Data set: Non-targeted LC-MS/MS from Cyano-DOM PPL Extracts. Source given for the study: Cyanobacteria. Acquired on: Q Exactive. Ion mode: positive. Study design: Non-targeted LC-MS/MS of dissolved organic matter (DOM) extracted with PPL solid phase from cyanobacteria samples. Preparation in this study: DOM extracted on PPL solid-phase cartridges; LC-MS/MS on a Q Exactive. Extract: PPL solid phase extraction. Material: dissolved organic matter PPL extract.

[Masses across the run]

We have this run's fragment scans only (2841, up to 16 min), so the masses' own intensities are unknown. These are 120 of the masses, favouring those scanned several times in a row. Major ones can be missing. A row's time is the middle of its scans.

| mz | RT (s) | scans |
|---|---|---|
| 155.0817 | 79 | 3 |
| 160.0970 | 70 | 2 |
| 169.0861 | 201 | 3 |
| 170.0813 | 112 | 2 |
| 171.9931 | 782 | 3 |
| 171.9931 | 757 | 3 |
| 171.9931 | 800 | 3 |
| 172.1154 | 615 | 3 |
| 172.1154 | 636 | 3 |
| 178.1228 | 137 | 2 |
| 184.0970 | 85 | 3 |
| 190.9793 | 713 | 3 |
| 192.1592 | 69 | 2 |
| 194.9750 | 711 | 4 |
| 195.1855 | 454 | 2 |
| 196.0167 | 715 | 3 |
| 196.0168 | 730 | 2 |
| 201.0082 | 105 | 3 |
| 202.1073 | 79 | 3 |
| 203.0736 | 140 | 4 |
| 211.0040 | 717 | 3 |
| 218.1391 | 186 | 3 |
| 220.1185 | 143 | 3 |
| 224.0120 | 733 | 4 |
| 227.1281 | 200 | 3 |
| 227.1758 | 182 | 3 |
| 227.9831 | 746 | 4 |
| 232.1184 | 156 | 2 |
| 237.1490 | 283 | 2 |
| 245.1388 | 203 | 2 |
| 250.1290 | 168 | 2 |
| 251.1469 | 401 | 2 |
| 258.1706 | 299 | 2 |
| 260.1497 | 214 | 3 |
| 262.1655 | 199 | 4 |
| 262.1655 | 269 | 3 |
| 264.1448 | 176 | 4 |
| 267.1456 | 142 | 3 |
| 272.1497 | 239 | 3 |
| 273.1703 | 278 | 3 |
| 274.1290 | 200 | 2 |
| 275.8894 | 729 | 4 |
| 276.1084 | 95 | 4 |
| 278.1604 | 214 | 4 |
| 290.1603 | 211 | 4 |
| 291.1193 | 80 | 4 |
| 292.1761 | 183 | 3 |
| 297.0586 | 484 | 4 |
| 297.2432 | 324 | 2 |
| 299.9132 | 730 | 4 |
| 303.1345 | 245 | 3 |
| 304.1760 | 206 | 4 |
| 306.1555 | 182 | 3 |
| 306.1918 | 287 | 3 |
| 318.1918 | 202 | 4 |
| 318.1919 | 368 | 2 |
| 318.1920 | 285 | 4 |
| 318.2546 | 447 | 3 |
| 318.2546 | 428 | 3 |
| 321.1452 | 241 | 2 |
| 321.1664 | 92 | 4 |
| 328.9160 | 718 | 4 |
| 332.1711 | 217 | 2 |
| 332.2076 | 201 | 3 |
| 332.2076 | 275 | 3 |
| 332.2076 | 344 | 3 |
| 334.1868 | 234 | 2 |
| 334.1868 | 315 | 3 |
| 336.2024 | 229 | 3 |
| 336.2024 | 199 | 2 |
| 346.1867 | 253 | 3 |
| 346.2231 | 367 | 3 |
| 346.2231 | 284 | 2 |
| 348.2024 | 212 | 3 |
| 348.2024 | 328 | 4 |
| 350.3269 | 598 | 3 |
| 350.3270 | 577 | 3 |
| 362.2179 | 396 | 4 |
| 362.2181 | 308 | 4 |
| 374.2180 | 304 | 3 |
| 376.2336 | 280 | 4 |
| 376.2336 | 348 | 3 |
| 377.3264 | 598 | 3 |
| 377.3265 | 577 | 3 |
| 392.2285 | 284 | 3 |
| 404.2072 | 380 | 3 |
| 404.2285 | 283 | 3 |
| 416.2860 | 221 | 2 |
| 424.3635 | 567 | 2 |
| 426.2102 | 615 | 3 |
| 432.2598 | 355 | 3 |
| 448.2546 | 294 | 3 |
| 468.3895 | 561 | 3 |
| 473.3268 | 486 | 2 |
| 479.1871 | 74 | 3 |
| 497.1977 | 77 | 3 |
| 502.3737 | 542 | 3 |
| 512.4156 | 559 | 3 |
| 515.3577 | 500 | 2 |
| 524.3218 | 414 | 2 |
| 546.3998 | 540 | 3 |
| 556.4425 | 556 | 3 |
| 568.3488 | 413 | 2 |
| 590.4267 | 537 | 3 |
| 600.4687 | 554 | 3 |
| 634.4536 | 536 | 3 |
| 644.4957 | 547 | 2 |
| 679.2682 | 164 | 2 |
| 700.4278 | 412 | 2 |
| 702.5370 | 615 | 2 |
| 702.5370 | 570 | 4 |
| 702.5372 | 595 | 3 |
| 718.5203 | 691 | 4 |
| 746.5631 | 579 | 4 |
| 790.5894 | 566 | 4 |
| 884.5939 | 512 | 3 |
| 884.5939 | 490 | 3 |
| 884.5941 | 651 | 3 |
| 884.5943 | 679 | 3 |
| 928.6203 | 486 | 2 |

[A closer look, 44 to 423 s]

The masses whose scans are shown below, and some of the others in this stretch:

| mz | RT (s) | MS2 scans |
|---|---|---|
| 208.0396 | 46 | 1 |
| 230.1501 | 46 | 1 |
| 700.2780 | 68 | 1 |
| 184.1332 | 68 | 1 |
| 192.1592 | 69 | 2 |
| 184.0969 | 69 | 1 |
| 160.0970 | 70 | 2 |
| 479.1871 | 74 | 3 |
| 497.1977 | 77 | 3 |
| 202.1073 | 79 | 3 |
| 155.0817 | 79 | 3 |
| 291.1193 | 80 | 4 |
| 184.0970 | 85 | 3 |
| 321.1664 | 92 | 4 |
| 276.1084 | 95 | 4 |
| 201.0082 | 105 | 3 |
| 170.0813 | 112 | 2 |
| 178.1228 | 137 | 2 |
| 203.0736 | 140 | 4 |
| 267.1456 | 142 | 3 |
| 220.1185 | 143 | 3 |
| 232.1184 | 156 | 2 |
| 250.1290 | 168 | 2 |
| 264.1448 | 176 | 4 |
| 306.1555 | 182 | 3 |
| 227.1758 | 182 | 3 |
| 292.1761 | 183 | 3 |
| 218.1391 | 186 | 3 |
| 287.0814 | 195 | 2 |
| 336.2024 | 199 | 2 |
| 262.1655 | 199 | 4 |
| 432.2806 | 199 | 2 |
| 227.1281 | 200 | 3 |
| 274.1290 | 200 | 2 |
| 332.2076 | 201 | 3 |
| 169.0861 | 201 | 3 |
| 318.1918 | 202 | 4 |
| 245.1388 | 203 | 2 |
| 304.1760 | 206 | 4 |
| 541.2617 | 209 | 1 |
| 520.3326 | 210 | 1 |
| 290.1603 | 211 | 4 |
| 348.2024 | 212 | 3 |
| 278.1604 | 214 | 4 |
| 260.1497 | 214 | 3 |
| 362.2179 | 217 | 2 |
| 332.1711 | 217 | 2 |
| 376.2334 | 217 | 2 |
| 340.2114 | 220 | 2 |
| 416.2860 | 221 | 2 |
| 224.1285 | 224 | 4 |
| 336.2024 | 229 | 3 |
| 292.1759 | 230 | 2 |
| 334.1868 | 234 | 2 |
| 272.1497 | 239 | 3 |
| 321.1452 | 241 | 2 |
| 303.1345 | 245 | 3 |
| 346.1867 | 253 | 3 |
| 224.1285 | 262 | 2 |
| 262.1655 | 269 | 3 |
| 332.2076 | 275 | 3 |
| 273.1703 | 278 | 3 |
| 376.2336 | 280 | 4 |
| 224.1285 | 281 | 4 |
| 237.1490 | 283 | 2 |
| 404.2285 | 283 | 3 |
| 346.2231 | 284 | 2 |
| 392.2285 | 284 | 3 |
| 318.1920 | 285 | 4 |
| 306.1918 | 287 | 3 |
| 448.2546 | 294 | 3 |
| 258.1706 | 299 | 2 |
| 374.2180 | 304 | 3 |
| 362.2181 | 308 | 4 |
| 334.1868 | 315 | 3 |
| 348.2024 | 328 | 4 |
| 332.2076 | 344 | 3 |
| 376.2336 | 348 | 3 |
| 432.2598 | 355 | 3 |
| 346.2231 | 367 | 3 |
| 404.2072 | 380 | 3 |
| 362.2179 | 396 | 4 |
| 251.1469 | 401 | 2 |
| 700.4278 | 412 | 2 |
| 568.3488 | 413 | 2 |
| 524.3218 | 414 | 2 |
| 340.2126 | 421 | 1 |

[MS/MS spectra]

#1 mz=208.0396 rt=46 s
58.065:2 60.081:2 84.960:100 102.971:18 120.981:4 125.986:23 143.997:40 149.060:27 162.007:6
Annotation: Likely calcium adduct ion: CaC7H10N3O2+.

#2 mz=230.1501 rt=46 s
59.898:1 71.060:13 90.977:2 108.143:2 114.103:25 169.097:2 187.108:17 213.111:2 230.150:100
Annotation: Tentative formulas, best first: C10H20N3O3+, score 0.63. Top candidate: [M+H]+ of C10H19N3O3. Under C10H20N3O3+: peaks explained: 187.108 C8H15N2O3+, 169.097 C8H13N2O2+, 114.103 C5H12N3+, 71.060 C3H7N2+. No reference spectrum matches.

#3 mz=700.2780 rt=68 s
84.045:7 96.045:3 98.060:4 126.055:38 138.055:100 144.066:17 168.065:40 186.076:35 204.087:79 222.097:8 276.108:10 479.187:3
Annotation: C27H46N3O18+; most likely C27H45N3O18 as [M+H]+. No structure assigned. Class: Organooxygen compounds.
Peak assignments: 84.045 C4H6NO+; 98.060 C5H8NO+; 126.055 C6H8NO2+; 138.055 C7H8NO2+; 144.066 C6H10NO3+; 168.065 C8H10NO3+; 186.076 C8H12NO4+; 204.087 C8H14NO5+; 222.097 C8H16NO6+; 276.108 C11H18NO7+
Ranked candidates for C27H45N3O18 [M+H]+: CC(=O)NC1C(O)OC(CO)C(OC2OC(CO)C(OC3OC(CO)C(O)C(O)C3NC(C)=O)C(OC(C)C(=O)O)C2NC(C)=O)C1O: 47%; not listed: 53%

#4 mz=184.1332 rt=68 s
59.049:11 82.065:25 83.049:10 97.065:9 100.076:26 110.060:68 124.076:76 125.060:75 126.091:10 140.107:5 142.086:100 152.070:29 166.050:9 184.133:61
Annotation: Ion formula C10H18NO2+; adduct and structure open.
Peak assignments: 59.049 C3H7O+ (C7H11NO lost); 82.065 C5H8N+ (C5H10O2 lost); 83.049 C5H7O+ (C5H11NO lost); 97.065 C6H9O+ (C4H9NO lost); 100.076 C5H10NO+ (C5H8O lost); 110.060 C6H8NO+ (C4H10O lost); 124.076 C7H10NO+ (C3H8O lost); 125.060 C7H9O2+ (C3H9N lost); 126.091 C7H12NO+ (C3H6O lost); 140.107 C8H14NO+ (C2H4O lost); 142.086 C7H12NO2+ (C3H6 lost); 184.133 C10H18NO2+ precursor

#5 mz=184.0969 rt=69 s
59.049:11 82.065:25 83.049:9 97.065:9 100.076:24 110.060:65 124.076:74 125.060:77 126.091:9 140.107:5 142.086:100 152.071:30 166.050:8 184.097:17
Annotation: Ion formula C9H14NO3+; adduct and structure open.
Peak assignments: 59.049 C3H7O+ (C6H7NO2 lost); 82.065 C5H8N+ (C4H6O3 lost); 83.049 C5H7O+ (C4H7NO2 lost); 97.065 C6H9O+ (C3H5NO2 lost); 100.076 C5H10NO+ (C4H4O2 lost); 110.060 C6H8NO+ (C3H6O2 lost); 124.076 C7H10NO+ (C2H4O2 lost); 125.060 C7H9O2+ (C2H5NO lost); 126.091 C7H12NO+ (C2H2O2 lost); 140.107 C8H14NO+ (CO2 lost); 142.086 C7H12NO2+ (C2H2O lost); 152.071 C8H10NO2+ (CH4O lost); 184.097 C9H14NO3+ precursor

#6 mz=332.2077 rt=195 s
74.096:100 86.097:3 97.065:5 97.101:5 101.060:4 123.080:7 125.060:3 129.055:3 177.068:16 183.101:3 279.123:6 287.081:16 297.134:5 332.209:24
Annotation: Ion formula C16H30NO6+; adduct and structure open. A better scan would help confirm this.
Peak assignments: 97.065 C6H9O+; 97.101 C7H13+; 123.080 C8H11O+; 332.209 C16H30NO6+ precursor

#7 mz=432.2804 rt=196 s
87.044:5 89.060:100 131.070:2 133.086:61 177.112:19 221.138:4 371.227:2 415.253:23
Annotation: Likely Nonaethylene glycol, OCCOCCOCCOCCOCCOCCOCCOCCOCCO (C18H38O10, [M+NH4]+). Class: Organooxygen compounds.
Peak assignments: 87.044 C4H7O2+; 89.060 C4H9O2+ (piece *CCOCCO); 133.086 C6H13O3+ (piece *CCOCCOCCO); 177.112 C8H17O4+ (piece *CCOCCOCCOCCO); 415.253 C18H39O10+ (NH3 lost)
Ranked candidates for C18H38O10 [M+NH4]+: Nonaethylene glycol, OCCOCCOCCOCCOCCOCCOCCOCCOCCO: 88%; not listed: 12%

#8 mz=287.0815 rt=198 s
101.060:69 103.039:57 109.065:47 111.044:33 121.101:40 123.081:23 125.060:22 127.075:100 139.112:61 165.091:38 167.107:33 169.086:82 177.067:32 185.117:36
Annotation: Best ion formula, uncertain: C9H21O6P2+. A better scan would help confirm this.
Peak assignments: 101.060 C5H9O2+ (C4H12O4P2 lost); 103.039 C4H7O3+ (C5H14O3P2 lost); 109.065 C7H9O+; 111.044 C6H7O2+; 121.101 C9H13+; 123.081 C8H11O+; 125.060 C7H9O2+; 127.075 C7H11O2+; 139.112 C9H15O+; 169.086 C9H13O3+; 177.067 C7H14O3P+ (C2H7O3P lost)
Ranked candidates for C9H20O6P2 [M+H]+: CCC1(COP(C)(=O)OC)COP(C)(=O)OC1: 24%; CCC1(COP(C)(=O)CO)COP(C)(=O)OC1: 10%; COP1(=O)OC(C)(P(=O)(OC)OC)CC1(C)C: 4%; not listed: 62%

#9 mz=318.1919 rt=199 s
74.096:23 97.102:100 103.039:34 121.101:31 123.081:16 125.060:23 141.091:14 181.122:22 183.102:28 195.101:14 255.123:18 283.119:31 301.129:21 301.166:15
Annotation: Best ion formula, uncertain: C15H28NO6+.
Peak assignments: 97.102 C7H13+; 103.039 C4H7O3+; 121.101 C9H13+ (C6H15NO6 lost); 123.081 C8H11O+ (C7H17NO5 lost); 125.060 C7H9O2+ (C8H19NO4 lost); 141.091 C8H13O2+ (C7H15NO4 lost); 181.122 C11H17O2+ (C4H11NO4 lost); 183.102 C10H15O3+ (C5H13NO3 lost); 255.123 C13H19O5+; 301.166 C15H25O6+ (NH3 lost)

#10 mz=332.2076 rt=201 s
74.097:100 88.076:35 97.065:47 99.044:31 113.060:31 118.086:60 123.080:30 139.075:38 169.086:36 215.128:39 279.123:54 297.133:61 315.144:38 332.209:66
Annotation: Ion formula C16H30NO6+; adduct and structure open. A better scan would help confirm this.
Peak assignments: 97.065 C6H9O+; 99.044 C5H7O2+; 113.060 C6H9O2+; 123.080 C8H11O+; 139.075 C8H11O2+ (C8H19NO4 lost); 169.086 C9H13O3+ (C7H17NO3 lost); 215.128 C11H19O4+ (C5H11NO2 lost); 332.209 C16H30NO6+ precursor

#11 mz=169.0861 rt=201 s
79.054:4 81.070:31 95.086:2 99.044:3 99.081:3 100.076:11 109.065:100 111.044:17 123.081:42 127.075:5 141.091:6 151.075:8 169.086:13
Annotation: C9H13O3+; most likely C9H12O3 as [M+H]+. No structure assigned.
Peak assignments: 79.054 C6H7+ (C3H6O3 lost); 81.070 C6H9+ (C3H4O3 lost); 109.065 C7H9O+ (C2H4O2 lost); 111.044 C6H7O2+ (C3H6O lost); 123.081 C8H11O+ (CH2O2 lost); 127.075 C7H11O2+ (C2H2O lost); 141.091 C8H13O2+ (CO lost); 151.075 C9H11O2+ (H2O lost); 169.086 C9H13O3+ precursor
Ranked candidates for C9H12O3 [M+H]+: 3-methyl-2-(3-oxobutyl)-2H-furan-5-one, CC(=O)CCC1OC(=O)C=C1C: 14%; 3,5-dimethyl-5-(2-oxopropyl)furan-2-one, CC(=O)CC1(C)C=C(C)C(=O)O1: 14%; CC(=O)CCC1=C(C)COC1=O (in silico): 5%; not listed: 67%

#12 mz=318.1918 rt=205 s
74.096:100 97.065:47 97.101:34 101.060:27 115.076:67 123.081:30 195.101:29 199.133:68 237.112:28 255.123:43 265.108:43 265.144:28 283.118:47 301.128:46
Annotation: Ion formula C15H28NO6+; adduct and structure open. A better scan would help confirm this.
Peak assignments: 97.065 C6H9O+; 97.101 C7H13+; 101.060 C5H9O2+; 115.076 C6H11O2+; 123.081 C8H11O+ (C7H17NO5 lost); 199.133 C11H19O3+ (C4H9NO3 lost); 237.112 C13H17O4+; 255.123 C13H19O5+; 265.144 C15H21O4+ (2 H2O + NH3 lost)

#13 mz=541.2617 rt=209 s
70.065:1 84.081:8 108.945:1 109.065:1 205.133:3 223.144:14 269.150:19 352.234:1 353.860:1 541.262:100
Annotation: Small ions: 84.081 C5H10N+, 70.065 C4H8N+. Tentative formulas, best first: C22H41N2O13+, score 0.44. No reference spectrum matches.

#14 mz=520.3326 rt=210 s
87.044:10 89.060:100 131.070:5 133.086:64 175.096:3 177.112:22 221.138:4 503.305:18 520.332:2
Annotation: Level 2: undecaethylene glycol | C22H46O12 | [M+NH4]+ | C(COCCOCCO)OCCOCCOCCOCCOCCOCCOCCOCCO. Belongs to Organic oxygen compounds > Organooxygen compounds.
Peak assignments: 87.044 C4H7O2+; 89.060 C4H9O2+ (piece *CCOCCO); 131.070 C6H11O3+; 133.086 C6H13O3+ (piece *CCOCCOCCO); 175.096 C8H15O4+; 177.112 C8H17O4+ (piece *CCOCCOCCOCCO); 221.138 C10H21O5+ (piece *CCOCCOCCOCCOCCO); 503.305 C22H47O12+ (NH3 lost); 520.332 C22H50NO12+ precursor

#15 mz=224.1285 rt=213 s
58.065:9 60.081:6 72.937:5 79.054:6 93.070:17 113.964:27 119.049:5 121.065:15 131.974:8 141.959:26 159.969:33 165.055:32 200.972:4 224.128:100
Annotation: Ion formula C12H18NO3+; adduct and structure open. A better scan would help confirm this.

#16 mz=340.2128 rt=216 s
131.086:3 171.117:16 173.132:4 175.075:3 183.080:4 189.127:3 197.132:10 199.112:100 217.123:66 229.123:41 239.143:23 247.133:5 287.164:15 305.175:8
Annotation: Best ion formula, uncertain: C18H30NO5+. Some main peaks are unassigned, so the spectrum may be mixed.

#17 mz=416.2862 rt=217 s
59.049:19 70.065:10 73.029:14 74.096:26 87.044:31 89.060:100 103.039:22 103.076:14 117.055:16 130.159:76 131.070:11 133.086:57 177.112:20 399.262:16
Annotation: Best ion formula, uncertain: C18H42NO9+. Class: Organooxygen compounds.
Peak assignments: 59.049 C3H7O+; 73.029 C3H5O2+; 87.044 C4H7O2+; 89.060 C4H9O2+; 103.039 C4H7O3+; 103.076 C5H11O2+; 117.055 C5H9O3+; 131.070 C6H11O3+; 133.086 C6H13O3+; 177.112 C8H17O4+

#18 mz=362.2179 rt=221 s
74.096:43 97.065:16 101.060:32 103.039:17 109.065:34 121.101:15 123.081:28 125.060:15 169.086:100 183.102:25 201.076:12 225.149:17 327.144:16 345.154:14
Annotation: Best ion formula, uncertain: C17H32NO7+.
Peak assignments: 97.065 C6H9O+; 101.060 C5H9O2+; 103.039 C4H7O3+; 109.065 C7H9O+; 121.101 C9H13+; 123.081 C8H11O+; 125.060 C7H9O2+; 169.086 C9H13O3+ (C8H19NO4 lost); 183.102 C10H15O3+ (C7H17NO4 lost); 201.076 C9H13O5+ (C8H19NO2 lost); 225.149 C13H21O3+ (C4H11NO4 lost)

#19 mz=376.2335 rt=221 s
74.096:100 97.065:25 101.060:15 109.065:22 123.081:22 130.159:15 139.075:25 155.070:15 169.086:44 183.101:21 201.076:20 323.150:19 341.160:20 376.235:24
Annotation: Best ion formula, uncertain: C18H34NO7+.
Peak assignments: 97.065 C6H9O+; 101.060 C5H9O2+; 109.065 C7H9O+; 123.081 C8H11O+; 139.075 C8H11O2+; 155.070 C8H11O3+; 169.086 C9H13O3+; 183.101 C10H15O3+ (C8H19NO4 lost); 201.076 C9H13O5+ (C9H21NO2 lost); 376.235 C18H34NO7+ precursor

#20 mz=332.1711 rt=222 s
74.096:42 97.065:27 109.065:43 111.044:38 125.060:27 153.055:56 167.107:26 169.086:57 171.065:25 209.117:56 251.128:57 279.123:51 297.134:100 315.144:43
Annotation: Ion formula C15H26NO7+; adduct and structure open.
Peak assignments: 97.065 C6H9O+; 109.065 C7H9O+; 111.044 C6H7O2+; 125.060 C7H9O2+; 153.055 C8H9O3+ (C7H17NO4 lost); 167.107 C10H15O2+ (C5H11NO5 lost); 169.086 C9H13O3+ (C6H13NO4 lost); 171.065 C8H11O4+ (C7H15NO3 lost); 209.117 C12H17O3+ (C3H9NO4 lost); 251.128 C14H19O4+; 279.123 C15H19O5+ (2 H2O + NH3 lost); 297.134 C15H21O6+ (H2O + NH3 lost); 315.144 C15H23O7+ (NH3 lost)

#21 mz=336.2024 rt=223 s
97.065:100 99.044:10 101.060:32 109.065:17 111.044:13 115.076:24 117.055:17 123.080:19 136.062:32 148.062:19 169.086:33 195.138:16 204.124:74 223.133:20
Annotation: C15H30NO7+; most likely C15H26O7 as [M+NH4]+. No structure assigned.
Peak assignments: 97.065 C6H9O+; 99.044 C5H7O2+; 101.060 C5H9O2+; 109.065 C7H9O+; 111.044 C6H7O2+; 115.076 C6H11O2+; 117.055 C5H9O3+; 123.080 C8H11O+; 169.086 C9H13O3+; 195.138 C12H19O2+; 223.133 C13H19O3+

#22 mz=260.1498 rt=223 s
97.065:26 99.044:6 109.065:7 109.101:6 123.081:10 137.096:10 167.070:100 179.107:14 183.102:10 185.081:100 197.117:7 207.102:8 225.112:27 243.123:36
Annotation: C12H22NO5+; most likely C12H18O5 as [M+NH4]+. No structure assigned.
Peak assignments: 97.065 C6H9O+ (C6H13NO4 lost); 99.044 C5H7O2+ (C7H15NO3 lost); 109.065 C7H9O+ (C5H13NO4 lost); 109.101 C8H13+ (C4H9NO5 lost); 123.081 C8H11O+ (C4H11NO4 lost); 137.096 C9H13O+ (C3H9NO4 lost); 167.070 C9H11O3+; 179.107 C11H15O2+; 183.102 C10H15O3+ (C2H7NO2 lost); 185.081 C9H13O4+ (C3H9NO lost); 197.117 C11H17O3+ (CH5NO2 lost); 207.102 C12H15O3+ (2 H2O + NH3 lost); 225.112 C12H17O4+ (H2O + NH3 lost); 243.123 C12H19O5+ (NH3 lost)

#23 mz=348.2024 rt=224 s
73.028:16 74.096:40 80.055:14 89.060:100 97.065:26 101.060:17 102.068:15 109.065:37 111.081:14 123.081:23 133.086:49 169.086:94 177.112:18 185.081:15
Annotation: Ion formula C16H30NO7+; adduct and structure open.
Peak assignments: 73.028 C3H5O2+; 89.060 C4H9O2+; 97.065 C6H9O+; 101.060 C5H9O2+; 109.065 C7H9O+; 111.081 C7H11O+; 123.081 C8H11O+; 133.086 C6H13O3+; 169.086 C9H13O3+ (C7H17NO4 lost); 177.112 C8H17O4+ (C8H13NO3 lost); 185.081 C9H13O4+ (C7H17NO3 lost)

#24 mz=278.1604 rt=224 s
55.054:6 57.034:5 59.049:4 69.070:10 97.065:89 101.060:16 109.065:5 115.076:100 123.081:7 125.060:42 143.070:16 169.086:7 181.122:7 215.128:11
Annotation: C12H24NO6+; most likely C12H20O6 as [M+NH4]+. No structure assigned.
Peak assignments: 55.054 C4H7+; 57.034 C3H5O+; 69.070 C5H9+; 97.065 C6H9O+ (C6H15NO5 lost); 101.060 C5H9O2+ (C7H15NO4 lost); 109.065 C7H9O+; 115.076 C6H11O2+ (C6H13NO4 lost); 123.081 C8H11O+; 125.060 C7H9O2+; 143.070 C7H11O3+ (C5H13NO3 lost); 169.086 C9H13O3+; 181.122 C11H17O2+; 215.128 C11H19O4+ (CH5NO2 lost)

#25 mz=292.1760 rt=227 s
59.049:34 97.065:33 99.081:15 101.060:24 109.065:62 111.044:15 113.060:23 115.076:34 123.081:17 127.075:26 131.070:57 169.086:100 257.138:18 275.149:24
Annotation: C13H26NO6+; most likely C13H22O6 as [M+NH4]+. No structure assigned.
Peak assignments: 59.049 C3H7O+; 97.065 C6H9O+ (C7H17NO5 lost); 99.081 C6H11O+ (C7H15NO5 lost); 101.060 C5H9O2+ (C8H17NO4 lost); 109.065 C7H9O+; 111.044 C6H7O2+; 113.060 C6H9O2+ (C7H17NO4 lost); 115.076 C6H11O2+ (C7H15NO4 lost); 123.081 C8H11O+; 127.075 C7H11O2+ (C6H15NO4 lost); 131.070 C6H11O3+ (C7H15NO3 lost); 257.138 C13H21O5+ (H2O + NH3 lost); 275.149 C13H23O6+ (NH3 lost)

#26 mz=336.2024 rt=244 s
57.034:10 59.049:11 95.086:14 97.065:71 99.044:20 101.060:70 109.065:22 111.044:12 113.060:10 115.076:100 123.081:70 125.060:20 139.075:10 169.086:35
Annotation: C15H30NO7+; most likely C15H26O7 as [M+NH4]+. No structure assigned.
Peak assignments: 57.034 C3H5O+; 59.049 C3H7O+; 95.086 C7H11+; 97.065 C6H9O+; 99.044 C5H7O2+; 101.060 C5H9O2+; 109.065 C7H9O+; 111.044 C6H7O2+; 113.060 C6H9O2+; 115.076 C6H11O2+; 123.081 C8H11O+; 125.060 C7H9O2+; 139.075 C8H11O2+; 169.086 C9H13O3+

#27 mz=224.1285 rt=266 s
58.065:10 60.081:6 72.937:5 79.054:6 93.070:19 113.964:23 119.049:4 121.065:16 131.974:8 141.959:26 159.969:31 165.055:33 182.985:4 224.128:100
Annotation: Ion formula C12H18NO3+; adduct and structure open. A better scan would help confirm this.

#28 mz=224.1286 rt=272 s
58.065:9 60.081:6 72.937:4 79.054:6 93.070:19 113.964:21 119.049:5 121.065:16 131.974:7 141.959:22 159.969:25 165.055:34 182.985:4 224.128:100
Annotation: Ion formula C12H18NO3+; adduct and structure open. A better scan would help confirm this.
Peak assignments: 58.065 C3H8N+ (C9H10O3 lost); 60.081 C3H10N+ (C9H8O3 lost); 79.054 C6H7+ (C6H11NO3 lost); 93.070 C7H9+ (C5H9NO3 lost); 119.049 C8H7O+ (C4H11NO2 lost); 121.065 C8H9O+ (C4H9NO2 lost); 165.055 C9H9O3+ (C3H9N lost); 224.128 C12H18NO3+ precursor

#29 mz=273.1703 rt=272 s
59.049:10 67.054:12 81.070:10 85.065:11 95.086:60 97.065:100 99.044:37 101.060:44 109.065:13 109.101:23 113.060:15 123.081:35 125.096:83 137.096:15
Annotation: C14H25O5+; most likely C14H24O5 as [M+H]+. No structure assigned. A better scan would help confirm this.
Peak assignments: 59.049 C3H7O+; 67.054 C5H7+; 81.070 C6H9+ (C8H16O5 lost); 85.065 C5H9O+ (C9H16O4 lost); 95.086 C7H11+ (C7H14O5 lost); 97.065 C6H9O+ (C8H16O4 lost); 99.044 C5H7O2+ (C9H18O3 lost); 101.060 C5H9O2+ (C9H16O3 lost); 109.065 C7H9O+ (C7H16O4 lost); 109.101 C8H13+ (C6H12O5 lost); 113.060 C6H9O2+ (C8H16O3 lost); 123.081 C8H11O+ (C6H14O4 lost); 125.096 C8H13O+ (C6H12O4 lost); 137.096 C9H13O+ (C5H12O4 lost)

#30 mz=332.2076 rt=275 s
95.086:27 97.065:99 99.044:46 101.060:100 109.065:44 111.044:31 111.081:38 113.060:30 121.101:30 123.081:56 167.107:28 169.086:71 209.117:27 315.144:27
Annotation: Best ion formula, uncertain: C16H30NO6+. A better scan would help confirm this.
Peak assignments: 95.086 C7H11+; 97.065 C6H9O+; 99.044 C5H7O2+; 101.060 C5H9O2+; 109.065 C7H9O+; 111.044 C6H7O2+; 111.081 C7H11O+; 113.060 C6H9O2+; 121.101 C9H13+; 123.081 C8H11O+; 167.107 C10H15O2+ (C6H15NO4 lost); 169.086 C9H13O3+ (C7H17NO3 lost)

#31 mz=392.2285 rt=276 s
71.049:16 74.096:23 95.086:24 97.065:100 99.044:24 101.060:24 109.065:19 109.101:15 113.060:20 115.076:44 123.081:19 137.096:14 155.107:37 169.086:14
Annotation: Best ion formula, uncertain: C18H34NO8+.
Peak assignments: 71.049 C4H7O+; 95.086 C7H11+; 97.065 C6H9O+; 99.044 C5H7O2+; 101.060 C5H9O2+; 109.065 C7H9O+; 109.101 C8H13+; 113.060 C6H9O2+; 115.076 C6H11O2+; 123.081 C8H11O+; 137.096 C9H13O+; 155.107 C9H15O2+; 169.086 C9H13O3+

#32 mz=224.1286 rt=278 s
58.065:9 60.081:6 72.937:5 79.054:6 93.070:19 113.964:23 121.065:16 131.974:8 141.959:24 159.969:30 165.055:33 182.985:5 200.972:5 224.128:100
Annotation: Ion formula C12H18NO3+; adduct and structure open. A better scan would help confirm this.

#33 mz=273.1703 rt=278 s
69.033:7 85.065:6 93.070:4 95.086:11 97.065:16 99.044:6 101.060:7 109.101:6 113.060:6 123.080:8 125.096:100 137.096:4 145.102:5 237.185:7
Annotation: C14H25O5+; most likely C14H24O5 as [M+H]+. No structure assigned. A better scan would help confirm this.
Peak assignments: 69.033 C4H5O+; 85.065 C5H9O+ (C9H16O4 lost); 93.070 C7H9+ (C7H16O5 lost); 95.086 C7H11+ (C7H14O5 lost); 97.065 C6H9O+ (C8H16O4 lost); 99.044 C5H7O2+ (C9H18O3 lost); 101.060 C5H9O2+ (C9H16O3 lost); 109.101 C8H13+ (C6H12O5 lost); 113.060 C6H9O2+ (C8H16O3 lost); 123.080 C8H11O+ (C6H14O4 lost); 125.096 C8H13O+ (C6H12O4 lost); 137.096 C9H13O+ (C5H12O4 lost); 145.102 C11H13+

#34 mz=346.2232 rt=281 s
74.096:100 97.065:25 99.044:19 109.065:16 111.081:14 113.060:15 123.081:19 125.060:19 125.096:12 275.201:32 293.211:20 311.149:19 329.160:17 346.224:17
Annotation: Best ion formula, uncertain: C17H32NO6+. A better scan would help confirm this.
Peak assignments: 97.065 C6H9O+; 99.044 C5H7O2+; 109.065 C7H9O+; 111.081 C7H11O+; 113.060 C6H9O2+; 123.081 C8H11O+; 125.060 C7H9O2+; 125.096 C8H13O+; 346.224 C17H32NO6+ precursor

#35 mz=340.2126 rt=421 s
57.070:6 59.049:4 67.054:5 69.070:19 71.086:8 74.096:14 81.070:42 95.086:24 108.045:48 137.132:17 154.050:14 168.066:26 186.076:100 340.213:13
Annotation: C18H30NO5+; most likely C18H29NO5 as [M+H]+. No structure assigned.
Peak assignments: 57.070 C4H9+; 59.049 C3H7O+; 67.054 C5H7+; 69.070 C5H9+; 71.086 C5H11+; 74.096 C4H12N+; 81.070 C6H9+; 95.086 C7H11+; 108.045 C6H6NO+; 137.132 C10H17+; 154.050 C7H8NO3+ (C11H22O2 lost); 168.066 C8H10NO3+ (C10H20O2 lost); 186.076 C8H12NO4+ (C10H18O lost); 340.213 C18H30NO5+ precursor

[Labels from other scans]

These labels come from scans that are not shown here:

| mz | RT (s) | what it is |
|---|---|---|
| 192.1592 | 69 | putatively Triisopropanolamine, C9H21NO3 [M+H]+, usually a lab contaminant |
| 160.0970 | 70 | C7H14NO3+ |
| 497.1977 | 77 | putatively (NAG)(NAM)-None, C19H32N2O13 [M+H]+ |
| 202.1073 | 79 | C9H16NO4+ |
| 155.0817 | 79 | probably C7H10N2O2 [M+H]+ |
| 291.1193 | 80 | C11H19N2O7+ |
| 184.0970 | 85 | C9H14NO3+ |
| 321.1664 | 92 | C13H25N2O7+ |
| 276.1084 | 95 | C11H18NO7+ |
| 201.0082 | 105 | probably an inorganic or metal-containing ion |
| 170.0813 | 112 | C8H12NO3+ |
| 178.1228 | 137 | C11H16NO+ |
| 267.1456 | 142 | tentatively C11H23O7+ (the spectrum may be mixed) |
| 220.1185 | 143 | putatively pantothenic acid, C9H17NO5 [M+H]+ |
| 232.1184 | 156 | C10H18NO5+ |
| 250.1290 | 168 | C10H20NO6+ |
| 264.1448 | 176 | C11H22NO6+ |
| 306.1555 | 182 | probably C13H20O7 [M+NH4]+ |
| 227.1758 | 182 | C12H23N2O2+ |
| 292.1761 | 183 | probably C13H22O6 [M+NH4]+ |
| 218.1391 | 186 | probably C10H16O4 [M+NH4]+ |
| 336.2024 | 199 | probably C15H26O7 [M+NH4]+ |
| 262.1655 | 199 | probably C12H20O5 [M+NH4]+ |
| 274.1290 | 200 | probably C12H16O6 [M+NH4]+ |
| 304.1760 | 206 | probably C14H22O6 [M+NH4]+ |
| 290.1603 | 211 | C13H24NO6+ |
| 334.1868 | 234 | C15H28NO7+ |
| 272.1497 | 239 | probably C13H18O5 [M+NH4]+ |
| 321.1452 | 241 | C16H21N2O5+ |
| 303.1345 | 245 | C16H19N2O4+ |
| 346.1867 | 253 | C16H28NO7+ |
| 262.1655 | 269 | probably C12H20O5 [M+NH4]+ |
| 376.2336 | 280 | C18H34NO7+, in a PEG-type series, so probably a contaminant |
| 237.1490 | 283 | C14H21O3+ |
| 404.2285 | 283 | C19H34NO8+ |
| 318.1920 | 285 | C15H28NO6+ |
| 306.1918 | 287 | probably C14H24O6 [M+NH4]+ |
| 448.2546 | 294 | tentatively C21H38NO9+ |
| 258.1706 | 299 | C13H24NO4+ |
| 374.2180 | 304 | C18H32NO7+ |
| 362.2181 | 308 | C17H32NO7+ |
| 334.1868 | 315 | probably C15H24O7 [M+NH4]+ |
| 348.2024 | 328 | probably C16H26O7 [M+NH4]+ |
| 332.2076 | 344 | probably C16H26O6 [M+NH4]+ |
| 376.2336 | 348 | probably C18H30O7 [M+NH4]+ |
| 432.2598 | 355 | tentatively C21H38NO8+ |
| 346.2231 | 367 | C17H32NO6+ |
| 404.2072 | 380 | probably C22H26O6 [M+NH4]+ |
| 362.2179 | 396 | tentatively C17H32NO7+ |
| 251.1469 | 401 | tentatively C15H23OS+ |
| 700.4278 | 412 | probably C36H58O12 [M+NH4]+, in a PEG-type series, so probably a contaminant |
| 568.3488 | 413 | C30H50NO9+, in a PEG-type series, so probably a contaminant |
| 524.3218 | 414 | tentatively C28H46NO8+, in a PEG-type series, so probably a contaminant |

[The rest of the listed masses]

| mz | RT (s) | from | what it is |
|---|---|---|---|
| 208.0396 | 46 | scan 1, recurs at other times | probably a calcium adduct ion (perhaps background, or a peak's tail) |
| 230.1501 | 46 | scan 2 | not assigned |
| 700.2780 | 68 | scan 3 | probably C27H45N3O18 [M+H]+ |
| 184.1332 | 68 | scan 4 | C10H18NO2+ |
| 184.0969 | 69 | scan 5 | C9H14NO3+ |
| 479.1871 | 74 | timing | probably [M+H-H2O]+ of the molecule that gives 497.1977 (putatively (NAG)(NAM)-None) |
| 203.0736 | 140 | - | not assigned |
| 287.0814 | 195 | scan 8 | tentatively C9H21O6P2+ |
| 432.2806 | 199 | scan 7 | likely Nonaethylene glycol, C18H38O10 [M+NH4]+, usually a lab contaminant |
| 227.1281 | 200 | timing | probably [M+H-H2O]+ of the molecule that gives 262.1655 (C12H20O5) |
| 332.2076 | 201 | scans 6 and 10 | probably C16H30NO6+ |
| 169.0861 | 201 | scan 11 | probably C9H12O3 [M+H]+, in a PEG-type series, so probably a contaminant |
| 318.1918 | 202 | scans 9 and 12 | tentatively C15H28NO6+, in a PEG-type series, so probably a contaminant |
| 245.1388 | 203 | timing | probably [M+H]+ of the molecule that gives 262.1655 (C12H20O5) |
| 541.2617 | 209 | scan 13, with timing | probably [M+K]+ of the molecule that gives 520.3326 (putatively undecaethylene glycol), usually a lab contaminant |
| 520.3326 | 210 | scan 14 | putatively undecaethylene glycol, C22H46O12 [M+NH4]+, usually a lab contaminant |
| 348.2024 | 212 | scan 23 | C16H30NO7+ |
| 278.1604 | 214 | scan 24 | probably C12H20O6 [M+NH4]+ |
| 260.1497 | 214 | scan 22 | probably C12H18O5 [M+NH4]+ |
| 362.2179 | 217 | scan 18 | tentatively C17H32NO7+, in a PEG-type series, so probably a contaminant |
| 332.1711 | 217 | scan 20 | C15H26NO7+ |
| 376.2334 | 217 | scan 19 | tentatively C18H34NO7+ |
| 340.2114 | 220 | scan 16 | tentatively C18H30NO5+ (the spectrum may be mixed) |
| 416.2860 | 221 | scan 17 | tentatively C18H42NO9+, in a PEG-type series, so probably a contaminant |
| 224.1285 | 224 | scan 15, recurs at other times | probably C12H18NO3+ (perhaps background, or a peak's tail) |
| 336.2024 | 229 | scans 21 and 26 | probably C15H26O7 [M+NH4]+ |
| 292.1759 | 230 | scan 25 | probably C13H22O6 [M+NH4]+ |
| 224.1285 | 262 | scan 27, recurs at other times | probably C12H18NO3+ (perhaps background, or a peak's tail) |
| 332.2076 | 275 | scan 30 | tentatively C16H30NO6+, in a PEG-type series, so probably a contaminant |
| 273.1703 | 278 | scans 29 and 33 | probably C14H24O5 [M+H]+ |
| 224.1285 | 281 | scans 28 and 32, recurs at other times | probably C12H18NO3+ (perhaps background, or a peak's tail) |
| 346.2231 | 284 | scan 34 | tentatively C17H32NO6+ |
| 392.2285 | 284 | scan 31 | tentatively C18H34NO8+ |
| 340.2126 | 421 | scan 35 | probably C18H29NO5 [M+H]+ |

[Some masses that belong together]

- At 77 s, 2 masses probably come from one molecule, putatively (NAG)(NAM)-None (C19H32N2O13): 497.1977 [M+H]+ and 479.1871 [M+H-H2O]+.
- At 199 s, 3 masses probably come from one molecule, C12H20O5: 262.1655 [M+NH4]+, 245.1388 [M+H]+ and 227.1281 [M+H-H2O]+.
- At 210 s, 2 masses probably come from one molecule, putatively undecaethylene glycol (C22H46O12), usually a lab contaminant: 520.3326 [M+NH4]+ and 541.2617 [M+K]+.